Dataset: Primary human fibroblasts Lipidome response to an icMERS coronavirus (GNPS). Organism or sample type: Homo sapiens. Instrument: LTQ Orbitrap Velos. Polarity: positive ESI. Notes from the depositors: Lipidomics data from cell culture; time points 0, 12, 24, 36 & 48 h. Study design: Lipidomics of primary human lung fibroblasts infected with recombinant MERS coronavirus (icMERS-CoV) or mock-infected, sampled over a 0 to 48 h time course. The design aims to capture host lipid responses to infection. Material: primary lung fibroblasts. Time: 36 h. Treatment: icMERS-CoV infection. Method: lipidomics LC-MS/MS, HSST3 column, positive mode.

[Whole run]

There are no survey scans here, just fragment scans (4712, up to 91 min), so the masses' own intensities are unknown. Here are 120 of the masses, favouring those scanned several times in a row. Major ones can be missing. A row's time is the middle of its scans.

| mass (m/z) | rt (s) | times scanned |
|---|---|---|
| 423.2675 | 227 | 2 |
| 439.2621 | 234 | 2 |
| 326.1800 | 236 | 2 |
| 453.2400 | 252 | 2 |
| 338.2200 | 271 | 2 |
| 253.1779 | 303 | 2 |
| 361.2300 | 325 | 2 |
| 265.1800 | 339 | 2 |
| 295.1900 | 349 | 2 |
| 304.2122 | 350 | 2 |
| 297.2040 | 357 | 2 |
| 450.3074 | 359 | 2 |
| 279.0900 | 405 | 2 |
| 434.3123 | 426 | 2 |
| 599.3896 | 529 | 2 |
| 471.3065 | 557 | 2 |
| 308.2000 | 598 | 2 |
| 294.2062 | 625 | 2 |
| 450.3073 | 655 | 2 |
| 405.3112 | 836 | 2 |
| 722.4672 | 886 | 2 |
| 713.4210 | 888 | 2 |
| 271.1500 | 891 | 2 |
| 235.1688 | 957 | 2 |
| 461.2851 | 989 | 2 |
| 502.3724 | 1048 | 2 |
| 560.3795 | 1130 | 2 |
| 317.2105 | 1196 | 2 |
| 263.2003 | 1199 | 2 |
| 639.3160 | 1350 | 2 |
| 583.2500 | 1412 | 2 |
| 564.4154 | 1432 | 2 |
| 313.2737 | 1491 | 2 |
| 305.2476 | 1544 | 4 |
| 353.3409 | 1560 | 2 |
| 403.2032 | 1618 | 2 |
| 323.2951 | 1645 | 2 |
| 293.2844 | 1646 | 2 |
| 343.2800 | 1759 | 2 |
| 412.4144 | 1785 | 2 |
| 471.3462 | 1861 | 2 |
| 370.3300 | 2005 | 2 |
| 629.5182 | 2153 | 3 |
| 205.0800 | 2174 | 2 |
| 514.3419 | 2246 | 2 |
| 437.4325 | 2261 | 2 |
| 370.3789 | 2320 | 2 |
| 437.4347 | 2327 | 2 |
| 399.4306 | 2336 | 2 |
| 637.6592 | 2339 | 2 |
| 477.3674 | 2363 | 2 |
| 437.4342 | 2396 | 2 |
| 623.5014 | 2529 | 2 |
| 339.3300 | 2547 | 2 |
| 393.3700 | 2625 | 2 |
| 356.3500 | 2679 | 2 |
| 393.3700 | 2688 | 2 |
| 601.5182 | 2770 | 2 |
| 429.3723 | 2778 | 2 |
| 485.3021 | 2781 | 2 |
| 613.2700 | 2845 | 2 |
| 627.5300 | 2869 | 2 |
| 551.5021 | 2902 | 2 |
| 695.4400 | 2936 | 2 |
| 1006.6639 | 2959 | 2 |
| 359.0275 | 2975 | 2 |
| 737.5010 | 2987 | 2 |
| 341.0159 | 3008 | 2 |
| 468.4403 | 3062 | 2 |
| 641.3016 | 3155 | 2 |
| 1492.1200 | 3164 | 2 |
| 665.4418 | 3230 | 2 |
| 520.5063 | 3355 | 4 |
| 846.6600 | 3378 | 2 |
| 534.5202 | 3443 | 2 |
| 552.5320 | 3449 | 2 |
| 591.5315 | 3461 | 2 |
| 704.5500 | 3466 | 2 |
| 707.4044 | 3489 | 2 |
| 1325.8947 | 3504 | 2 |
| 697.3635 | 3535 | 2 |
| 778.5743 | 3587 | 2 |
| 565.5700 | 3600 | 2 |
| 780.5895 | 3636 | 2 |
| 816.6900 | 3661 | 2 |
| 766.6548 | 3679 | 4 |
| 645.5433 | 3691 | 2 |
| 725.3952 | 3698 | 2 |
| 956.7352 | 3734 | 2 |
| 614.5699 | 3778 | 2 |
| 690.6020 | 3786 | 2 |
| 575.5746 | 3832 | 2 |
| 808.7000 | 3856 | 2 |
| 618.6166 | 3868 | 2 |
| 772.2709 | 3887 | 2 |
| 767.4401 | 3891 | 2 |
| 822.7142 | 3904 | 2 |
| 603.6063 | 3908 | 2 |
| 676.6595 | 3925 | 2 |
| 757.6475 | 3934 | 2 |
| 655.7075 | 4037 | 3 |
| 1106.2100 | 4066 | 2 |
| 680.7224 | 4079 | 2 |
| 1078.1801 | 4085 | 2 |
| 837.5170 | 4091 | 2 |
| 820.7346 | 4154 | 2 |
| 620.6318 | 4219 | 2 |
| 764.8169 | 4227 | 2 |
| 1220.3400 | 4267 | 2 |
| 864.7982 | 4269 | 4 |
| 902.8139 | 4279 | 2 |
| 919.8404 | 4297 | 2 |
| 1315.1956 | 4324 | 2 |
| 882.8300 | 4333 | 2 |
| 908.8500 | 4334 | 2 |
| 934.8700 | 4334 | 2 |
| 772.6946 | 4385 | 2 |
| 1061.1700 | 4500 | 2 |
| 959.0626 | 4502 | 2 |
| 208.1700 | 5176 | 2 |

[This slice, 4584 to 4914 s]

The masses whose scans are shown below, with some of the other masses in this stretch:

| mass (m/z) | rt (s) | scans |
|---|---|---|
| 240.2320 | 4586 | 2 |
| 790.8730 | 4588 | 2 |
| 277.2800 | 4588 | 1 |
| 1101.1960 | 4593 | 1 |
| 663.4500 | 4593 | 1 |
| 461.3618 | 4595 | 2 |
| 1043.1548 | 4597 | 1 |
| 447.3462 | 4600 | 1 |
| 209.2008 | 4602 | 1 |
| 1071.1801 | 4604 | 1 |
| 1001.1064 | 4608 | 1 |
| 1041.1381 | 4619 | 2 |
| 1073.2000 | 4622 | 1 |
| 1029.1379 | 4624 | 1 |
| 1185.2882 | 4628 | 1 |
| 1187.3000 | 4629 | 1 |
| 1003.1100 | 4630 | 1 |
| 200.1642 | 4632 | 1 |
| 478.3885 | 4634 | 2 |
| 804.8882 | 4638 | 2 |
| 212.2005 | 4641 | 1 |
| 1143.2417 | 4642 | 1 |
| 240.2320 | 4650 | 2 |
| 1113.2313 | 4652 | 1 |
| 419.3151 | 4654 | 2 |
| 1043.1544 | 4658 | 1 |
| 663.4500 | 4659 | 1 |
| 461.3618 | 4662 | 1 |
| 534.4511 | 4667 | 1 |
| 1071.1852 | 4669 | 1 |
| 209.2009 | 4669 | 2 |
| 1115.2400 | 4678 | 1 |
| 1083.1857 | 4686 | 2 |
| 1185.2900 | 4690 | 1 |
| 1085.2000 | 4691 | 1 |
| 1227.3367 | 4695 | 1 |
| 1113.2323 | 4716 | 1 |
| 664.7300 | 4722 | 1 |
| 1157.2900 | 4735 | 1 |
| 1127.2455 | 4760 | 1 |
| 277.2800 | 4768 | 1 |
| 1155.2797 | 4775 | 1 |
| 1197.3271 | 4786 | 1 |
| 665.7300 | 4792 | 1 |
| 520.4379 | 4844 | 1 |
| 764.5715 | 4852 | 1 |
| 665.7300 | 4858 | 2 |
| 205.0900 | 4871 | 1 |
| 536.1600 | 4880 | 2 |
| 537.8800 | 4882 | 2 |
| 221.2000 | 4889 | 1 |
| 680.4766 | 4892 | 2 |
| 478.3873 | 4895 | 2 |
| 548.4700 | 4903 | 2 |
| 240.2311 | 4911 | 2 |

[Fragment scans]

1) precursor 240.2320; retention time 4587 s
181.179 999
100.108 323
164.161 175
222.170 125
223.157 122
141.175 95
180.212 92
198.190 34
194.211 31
Best ion formula, uncertain: C15H30NO+. A better scan would help confirm this. Some main peaks are unassigned, so the spectrum may be mixed.

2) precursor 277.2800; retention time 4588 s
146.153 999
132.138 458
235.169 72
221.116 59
No annotation.

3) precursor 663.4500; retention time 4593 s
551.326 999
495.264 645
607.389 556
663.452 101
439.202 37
Likely Tris(2,4-di-tert-butylphenyl)phosphate, CC(C)(C)c1ccc(OP(=O)(Oc2ccc(C(C)(C)C)cc2C(C)(C)C)Oc2ccc(C(C)(C)C)cc2C(C)(C)C)c(C(C)(C)C)c1 or a close isomer (C42H63O4P, [M+H]+). Confidence 0.75.
Ranked candidates for C42H63O4P [M+H]+:
- Tris(2,4-di-tert-butylphenyl)phosphate, CC(C)(C)c1ccc(OP(=O)(Oc2ccc(C(C)(C)C)cc2C(C)(C)C)Oc2ccc(C(C)(C)C)cc2C(C)(C)C)c(C(C)(C)C)c1 0.49
- tris(3,5-ditert-butylphenyl) phosphate, CC(C)(C)c1cc(OP(=O)(Oc2cc(C(C)(C)C)cc(C(C)(C)C)c2)Oc2cc(C(C)(C)C)cc(C(C)(C)C)c2)cc(C(C)(C)C)c1 0.04
- not listed 0.47
Annotated peaks:
- 495.264 C30H40O4P+
- 551.326 C34H48O4P+
- 607.389 C38H56O4P+
- 663.452 C42H64O4P+ precursor

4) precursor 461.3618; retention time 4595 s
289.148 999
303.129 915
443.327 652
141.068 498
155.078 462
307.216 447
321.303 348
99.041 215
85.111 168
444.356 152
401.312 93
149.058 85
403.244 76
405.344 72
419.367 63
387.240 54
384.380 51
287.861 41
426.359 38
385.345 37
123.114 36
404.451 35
Best ion formula, uncertain: C29H49O4+. A better scan would help confirm this. Some main peaks are unassigned, so the spectrum may be mixed.

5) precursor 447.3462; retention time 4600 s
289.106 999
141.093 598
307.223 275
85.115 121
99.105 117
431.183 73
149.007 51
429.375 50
Best ion formula, uncertain: C28H47O4+. Some main peaks are unassigned, so the spectrum may be mixed.

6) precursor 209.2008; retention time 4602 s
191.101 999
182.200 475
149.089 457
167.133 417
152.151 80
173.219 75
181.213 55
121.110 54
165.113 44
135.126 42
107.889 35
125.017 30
Ion formula C13H25N2+; adduct and structure open. A better scan would help confirm this. Some main peaks are unassigned, so the spectrum may be mixed.

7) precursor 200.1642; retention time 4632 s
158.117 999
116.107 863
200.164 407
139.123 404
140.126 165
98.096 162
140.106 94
C11H22NO2+; most likely C11H21NO2 as [M+H]+. No structure assigned. Confidence 0.74.
Annotated peaks:
- 98.096 C6H12N+
- 116.107 C6H14NO+
- 140.106 C8H14NO+
- 158.117 C8H16NO2+
- 200.164 C11H22NO2+ precursor

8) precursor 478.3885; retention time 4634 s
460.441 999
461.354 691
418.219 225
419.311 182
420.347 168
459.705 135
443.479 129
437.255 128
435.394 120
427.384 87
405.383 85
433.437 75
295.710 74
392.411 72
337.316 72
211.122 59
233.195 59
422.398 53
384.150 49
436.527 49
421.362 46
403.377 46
Best ion formula, uncertain: C29H52NO4+. A better scan would help confirm this.

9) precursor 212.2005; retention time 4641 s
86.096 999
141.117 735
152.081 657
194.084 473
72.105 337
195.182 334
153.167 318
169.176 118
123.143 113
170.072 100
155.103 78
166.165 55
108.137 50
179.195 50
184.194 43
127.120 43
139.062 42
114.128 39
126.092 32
Best ion formula, uncertain: C13H26NO+. Some main peaks are unassigned, so the spectrum may be mixed.

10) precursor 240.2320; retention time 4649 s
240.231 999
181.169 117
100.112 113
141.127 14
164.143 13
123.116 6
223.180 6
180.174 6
Best ion formula, uncertain: C15H30NO+.

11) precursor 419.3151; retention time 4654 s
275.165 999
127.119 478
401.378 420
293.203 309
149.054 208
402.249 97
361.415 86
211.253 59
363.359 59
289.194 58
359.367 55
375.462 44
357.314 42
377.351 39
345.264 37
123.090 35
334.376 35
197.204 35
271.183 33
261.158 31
Best ion formula, uncertain: C26H43O4+. A better scan would help confirm this.

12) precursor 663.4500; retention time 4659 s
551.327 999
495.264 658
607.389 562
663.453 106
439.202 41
Likely Tris(2,4-di-tert-butylphenyl)phosphate, CC(C)(C)c1ccc(OP(=O)(Oc2ccc(C(C)(C)C)cc2C(C)(C)C)Oc2ccc(C(C)(C)C)cc2C(C)(C)C)c(C(C)(C)C)c1 or a close isomer (C42H63O4P, [M+H]+). Confidence 0.75. Likely class: Organic phosphoric acids and derivatives.
Ranked candidates for C42H63O4P [M+H]+:
- Tris(2,4-di-tert-butylphenyl)phosphate, CC(C)(C)c1ccc(OP(=O)(Oc2ccc(C(C)(C)C)cc2C(C)(C)C)Oc2ccc(C(C)(C)C)cc2C(C)(C)C)c(C(C)(C)C)c1 0.49
- tris(3,5-ditert-butylphenyl) phosphate, CC(C)(C)c1cc(OP(=O)(Oc2cc(C(C)(C)C)cc(C(C)(C)C)c2)Oc2cc(C(C)(C)C)cc(C(C)(C)C)c2)cc(C(C)(C)C)c1 0.04
- not listed 0.47
Annotated peaks:
- 439.202 C26H32O4P+
- 495.264 C30H40O4P+
- 551.327 C34H48O4P+
- 607.389 C38H56O4P+
- 663.453 C42H64O4P+ precursor

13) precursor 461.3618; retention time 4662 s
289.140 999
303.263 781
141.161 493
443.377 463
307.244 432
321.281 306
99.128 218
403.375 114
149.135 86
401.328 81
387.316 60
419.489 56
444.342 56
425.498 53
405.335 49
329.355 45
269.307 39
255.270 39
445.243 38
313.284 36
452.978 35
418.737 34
Ion formula C29H49O4+; adduct and structure open. A better scan would help confirm this. Some main peaks are unassigned, so the spectrum may be mixed.

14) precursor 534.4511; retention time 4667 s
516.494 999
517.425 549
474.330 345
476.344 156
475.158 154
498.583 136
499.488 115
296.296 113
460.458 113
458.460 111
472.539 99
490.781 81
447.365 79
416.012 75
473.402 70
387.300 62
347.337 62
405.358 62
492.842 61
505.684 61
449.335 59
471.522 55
Best ion formula, uncertain: C33H60NO4+. A better scan would help confirm this.

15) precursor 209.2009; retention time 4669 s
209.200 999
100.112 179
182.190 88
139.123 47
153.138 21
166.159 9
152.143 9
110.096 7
C13H25N2+; most likely C13H24N2 as [M+H]+. No structure assigned. Confidence 0.82.
Annotated peaks:
- 100.112 C6H14N+
- 110.096 C7H12N+
- 139.123 C8H15N2+
- 152.143 C10H18N+
- 153.138 C9H17N2+
- 166.159 C11H20N+
- 182.190 C12H24N+
- 209.200 C13H25N2+ precursor

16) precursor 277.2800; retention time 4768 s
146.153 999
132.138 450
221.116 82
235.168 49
No annotation.

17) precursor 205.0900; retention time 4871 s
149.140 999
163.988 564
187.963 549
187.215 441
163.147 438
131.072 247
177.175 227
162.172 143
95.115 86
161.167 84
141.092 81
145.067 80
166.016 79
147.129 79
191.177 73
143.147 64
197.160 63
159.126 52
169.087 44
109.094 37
Fragments with one fitting formula: 141.092 C8H13O2+.

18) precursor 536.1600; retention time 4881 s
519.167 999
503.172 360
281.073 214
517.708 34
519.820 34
Likely siloxane background ion. A better scan would help confirm this. Confidence 0.93.

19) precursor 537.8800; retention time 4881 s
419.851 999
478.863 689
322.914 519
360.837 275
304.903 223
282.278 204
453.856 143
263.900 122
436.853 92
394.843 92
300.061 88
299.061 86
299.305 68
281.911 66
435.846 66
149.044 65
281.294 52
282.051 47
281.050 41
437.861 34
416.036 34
Likely inorganic or metal-containing ion. Confidence 0.80.

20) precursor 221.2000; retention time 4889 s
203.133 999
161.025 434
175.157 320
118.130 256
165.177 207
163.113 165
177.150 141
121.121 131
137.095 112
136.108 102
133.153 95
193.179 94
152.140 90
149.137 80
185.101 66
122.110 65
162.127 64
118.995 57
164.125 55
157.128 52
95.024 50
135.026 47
Neutral losses: C2H6O to 175.157. Fragments with one fitting formula: 162.127 C11H16N+.

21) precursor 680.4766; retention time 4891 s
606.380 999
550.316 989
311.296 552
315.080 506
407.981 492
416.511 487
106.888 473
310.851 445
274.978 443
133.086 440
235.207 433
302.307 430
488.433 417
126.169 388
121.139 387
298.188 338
Best ion formula, uncertain: C42H67NO4P+. Another ion of the same compound would help confirm this.

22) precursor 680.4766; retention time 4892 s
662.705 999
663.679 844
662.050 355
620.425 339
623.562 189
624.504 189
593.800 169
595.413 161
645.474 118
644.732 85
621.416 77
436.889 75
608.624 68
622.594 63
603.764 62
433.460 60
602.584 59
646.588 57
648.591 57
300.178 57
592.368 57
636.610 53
Best ion formula, uncertain: C42H67NO4P+. Another ion of the same compound would help confirm this.

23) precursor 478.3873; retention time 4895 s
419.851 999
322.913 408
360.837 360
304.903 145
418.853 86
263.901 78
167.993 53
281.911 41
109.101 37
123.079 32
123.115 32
Best ion formula, uncertain: C29H52NO4+. Another ion of the same compound would help confirm this. Some main peaks are unassigned, so the spectrum may be mixed.

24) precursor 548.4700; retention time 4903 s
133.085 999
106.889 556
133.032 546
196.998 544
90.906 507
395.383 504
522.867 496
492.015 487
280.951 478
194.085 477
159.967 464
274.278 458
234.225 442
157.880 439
Best ion formula, uncertain: C34H62NO4+. A better scan would help confirm this.

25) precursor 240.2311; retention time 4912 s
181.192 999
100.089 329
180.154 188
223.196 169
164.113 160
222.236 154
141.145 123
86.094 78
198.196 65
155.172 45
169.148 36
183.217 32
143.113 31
Best ion formula, uncertain: C15H30NO+. A better scan would help confirm this. Some main peaks are unassigned, so the spectrum may be mixed.

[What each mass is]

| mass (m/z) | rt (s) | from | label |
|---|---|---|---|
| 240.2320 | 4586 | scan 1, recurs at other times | tentatively C15H30NO+ (the spectrum may be mixed) (perhaps background, or a peak's tail) |
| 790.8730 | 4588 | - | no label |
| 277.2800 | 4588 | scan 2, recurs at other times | no label (perhaps background, or a peak's tail) |
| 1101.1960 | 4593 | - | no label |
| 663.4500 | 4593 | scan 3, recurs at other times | likely Tris(2,4-di-tert-butylphenyl)phosphate or an isomer, C42H63O4P [M+H]+, usually a lab contaminant (perhaps background, or a peak's tail) |
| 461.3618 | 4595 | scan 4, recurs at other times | tentatively C29H49O4+ (the spectrum may be mixed) (perhaps background, or a peak's tail) |
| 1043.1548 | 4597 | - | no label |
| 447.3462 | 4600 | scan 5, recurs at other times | tentatively C28H47O4+ (the spectrum may be mixed) (perhaps background, or a peak's tail) |
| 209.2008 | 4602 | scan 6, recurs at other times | probably C13H25N2+ (the spectrum may be mixed) (perhaps background, or a peak's tail) |
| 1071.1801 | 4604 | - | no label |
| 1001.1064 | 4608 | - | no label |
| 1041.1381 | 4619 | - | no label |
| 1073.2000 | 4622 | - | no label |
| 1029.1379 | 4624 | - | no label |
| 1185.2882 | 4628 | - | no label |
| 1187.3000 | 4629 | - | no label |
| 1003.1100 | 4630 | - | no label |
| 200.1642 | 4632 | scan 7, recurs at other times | probably C11H21NO2 [M+H]+ (perhaps background, or a peak's tail) |
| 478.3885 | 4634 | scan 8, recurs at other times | tentatively C29H52NO4+ (perhaps background, or a peak's tail) |
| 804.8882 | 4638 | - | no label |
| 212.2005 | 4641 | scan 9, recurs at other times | tentatively C13H26NO+ (the spectrum may be mixed) (perhaps background, or a peak's tail) |
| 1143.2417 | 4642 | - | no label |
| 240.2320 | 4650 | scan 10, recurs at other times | tentatively C15H30NO+ (perhaps background, or a peak's tail) |
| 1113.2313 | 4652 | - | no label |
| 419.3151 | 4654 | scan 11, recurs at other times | tentatively C26H43O4+ (perhaps background, or a peak's tail) |
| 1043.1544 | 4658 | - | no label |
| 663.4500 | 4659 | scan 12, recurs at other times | likely Tris(2,4-di-tert-butylphenyl)phosphate or an isomer, C42H63O4P [M+H]+, usually a lab contaminant (perhaps background, or a peak's tail) |
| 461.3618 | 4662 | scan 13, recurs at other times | probably C29H49O4+ (the spectrum may be mixed) (perhaps background, or a peak's tail) |
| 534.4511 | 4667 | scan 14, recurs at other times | tentatively C33H60NO4+ (perhaps background, or a peak's tail) |
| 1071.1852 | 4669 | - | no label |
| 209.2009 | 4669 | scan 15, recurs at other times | probably C13H24N2 [M+H]+ (perhaps background, or a peak's tail) |
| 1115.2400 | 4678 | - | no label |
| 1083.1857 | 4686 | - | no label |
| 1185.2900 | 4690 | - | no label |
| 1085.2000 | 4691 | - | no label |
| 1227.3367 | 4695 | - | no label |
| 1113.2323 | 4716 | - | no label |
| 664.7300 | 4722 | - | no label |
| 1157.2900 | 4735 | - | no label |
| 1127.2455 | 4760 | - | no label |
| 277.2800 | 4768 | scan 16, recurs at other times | no label (perhaps background, or a peak's tail) |
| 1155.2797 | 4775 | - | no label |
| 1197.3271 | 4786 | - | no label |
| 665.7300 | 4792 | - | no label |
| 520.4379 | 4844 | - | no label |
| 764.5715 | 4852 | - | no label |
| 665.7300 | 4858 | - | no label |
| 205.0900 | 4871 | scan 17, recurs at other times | no label (perhaps background, or a peak's tail) |
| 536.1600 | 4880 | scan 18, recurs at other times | probably a siloxane background ion (perhaps background, or a peak's tail) |
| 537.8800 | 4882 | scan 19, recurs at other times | probably an inorganic or metal-containing ion (perhaps background, or a peak's tail) |
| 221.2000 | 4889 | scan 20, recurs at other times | no label (perhaps background, or a peak's tail) |
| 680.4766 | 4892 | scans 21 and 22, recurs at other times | tentatively C42H67NO4P+ (perhaps background, or a peak's tail) |
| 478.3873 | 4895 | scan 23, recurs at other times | tentatively C29H52NO4+ (the spectrum may be mixed) (perhaps background, or a peak's tail) |
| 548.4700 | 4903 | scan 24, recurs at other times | tentatively C34H62NO4+ (perhaps background, or a peak's tail) |
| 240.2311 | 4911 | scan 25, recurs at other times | tentatively C15H30NO+ (the spectrum may be mixed) (perhaps background, or a peak's tail) |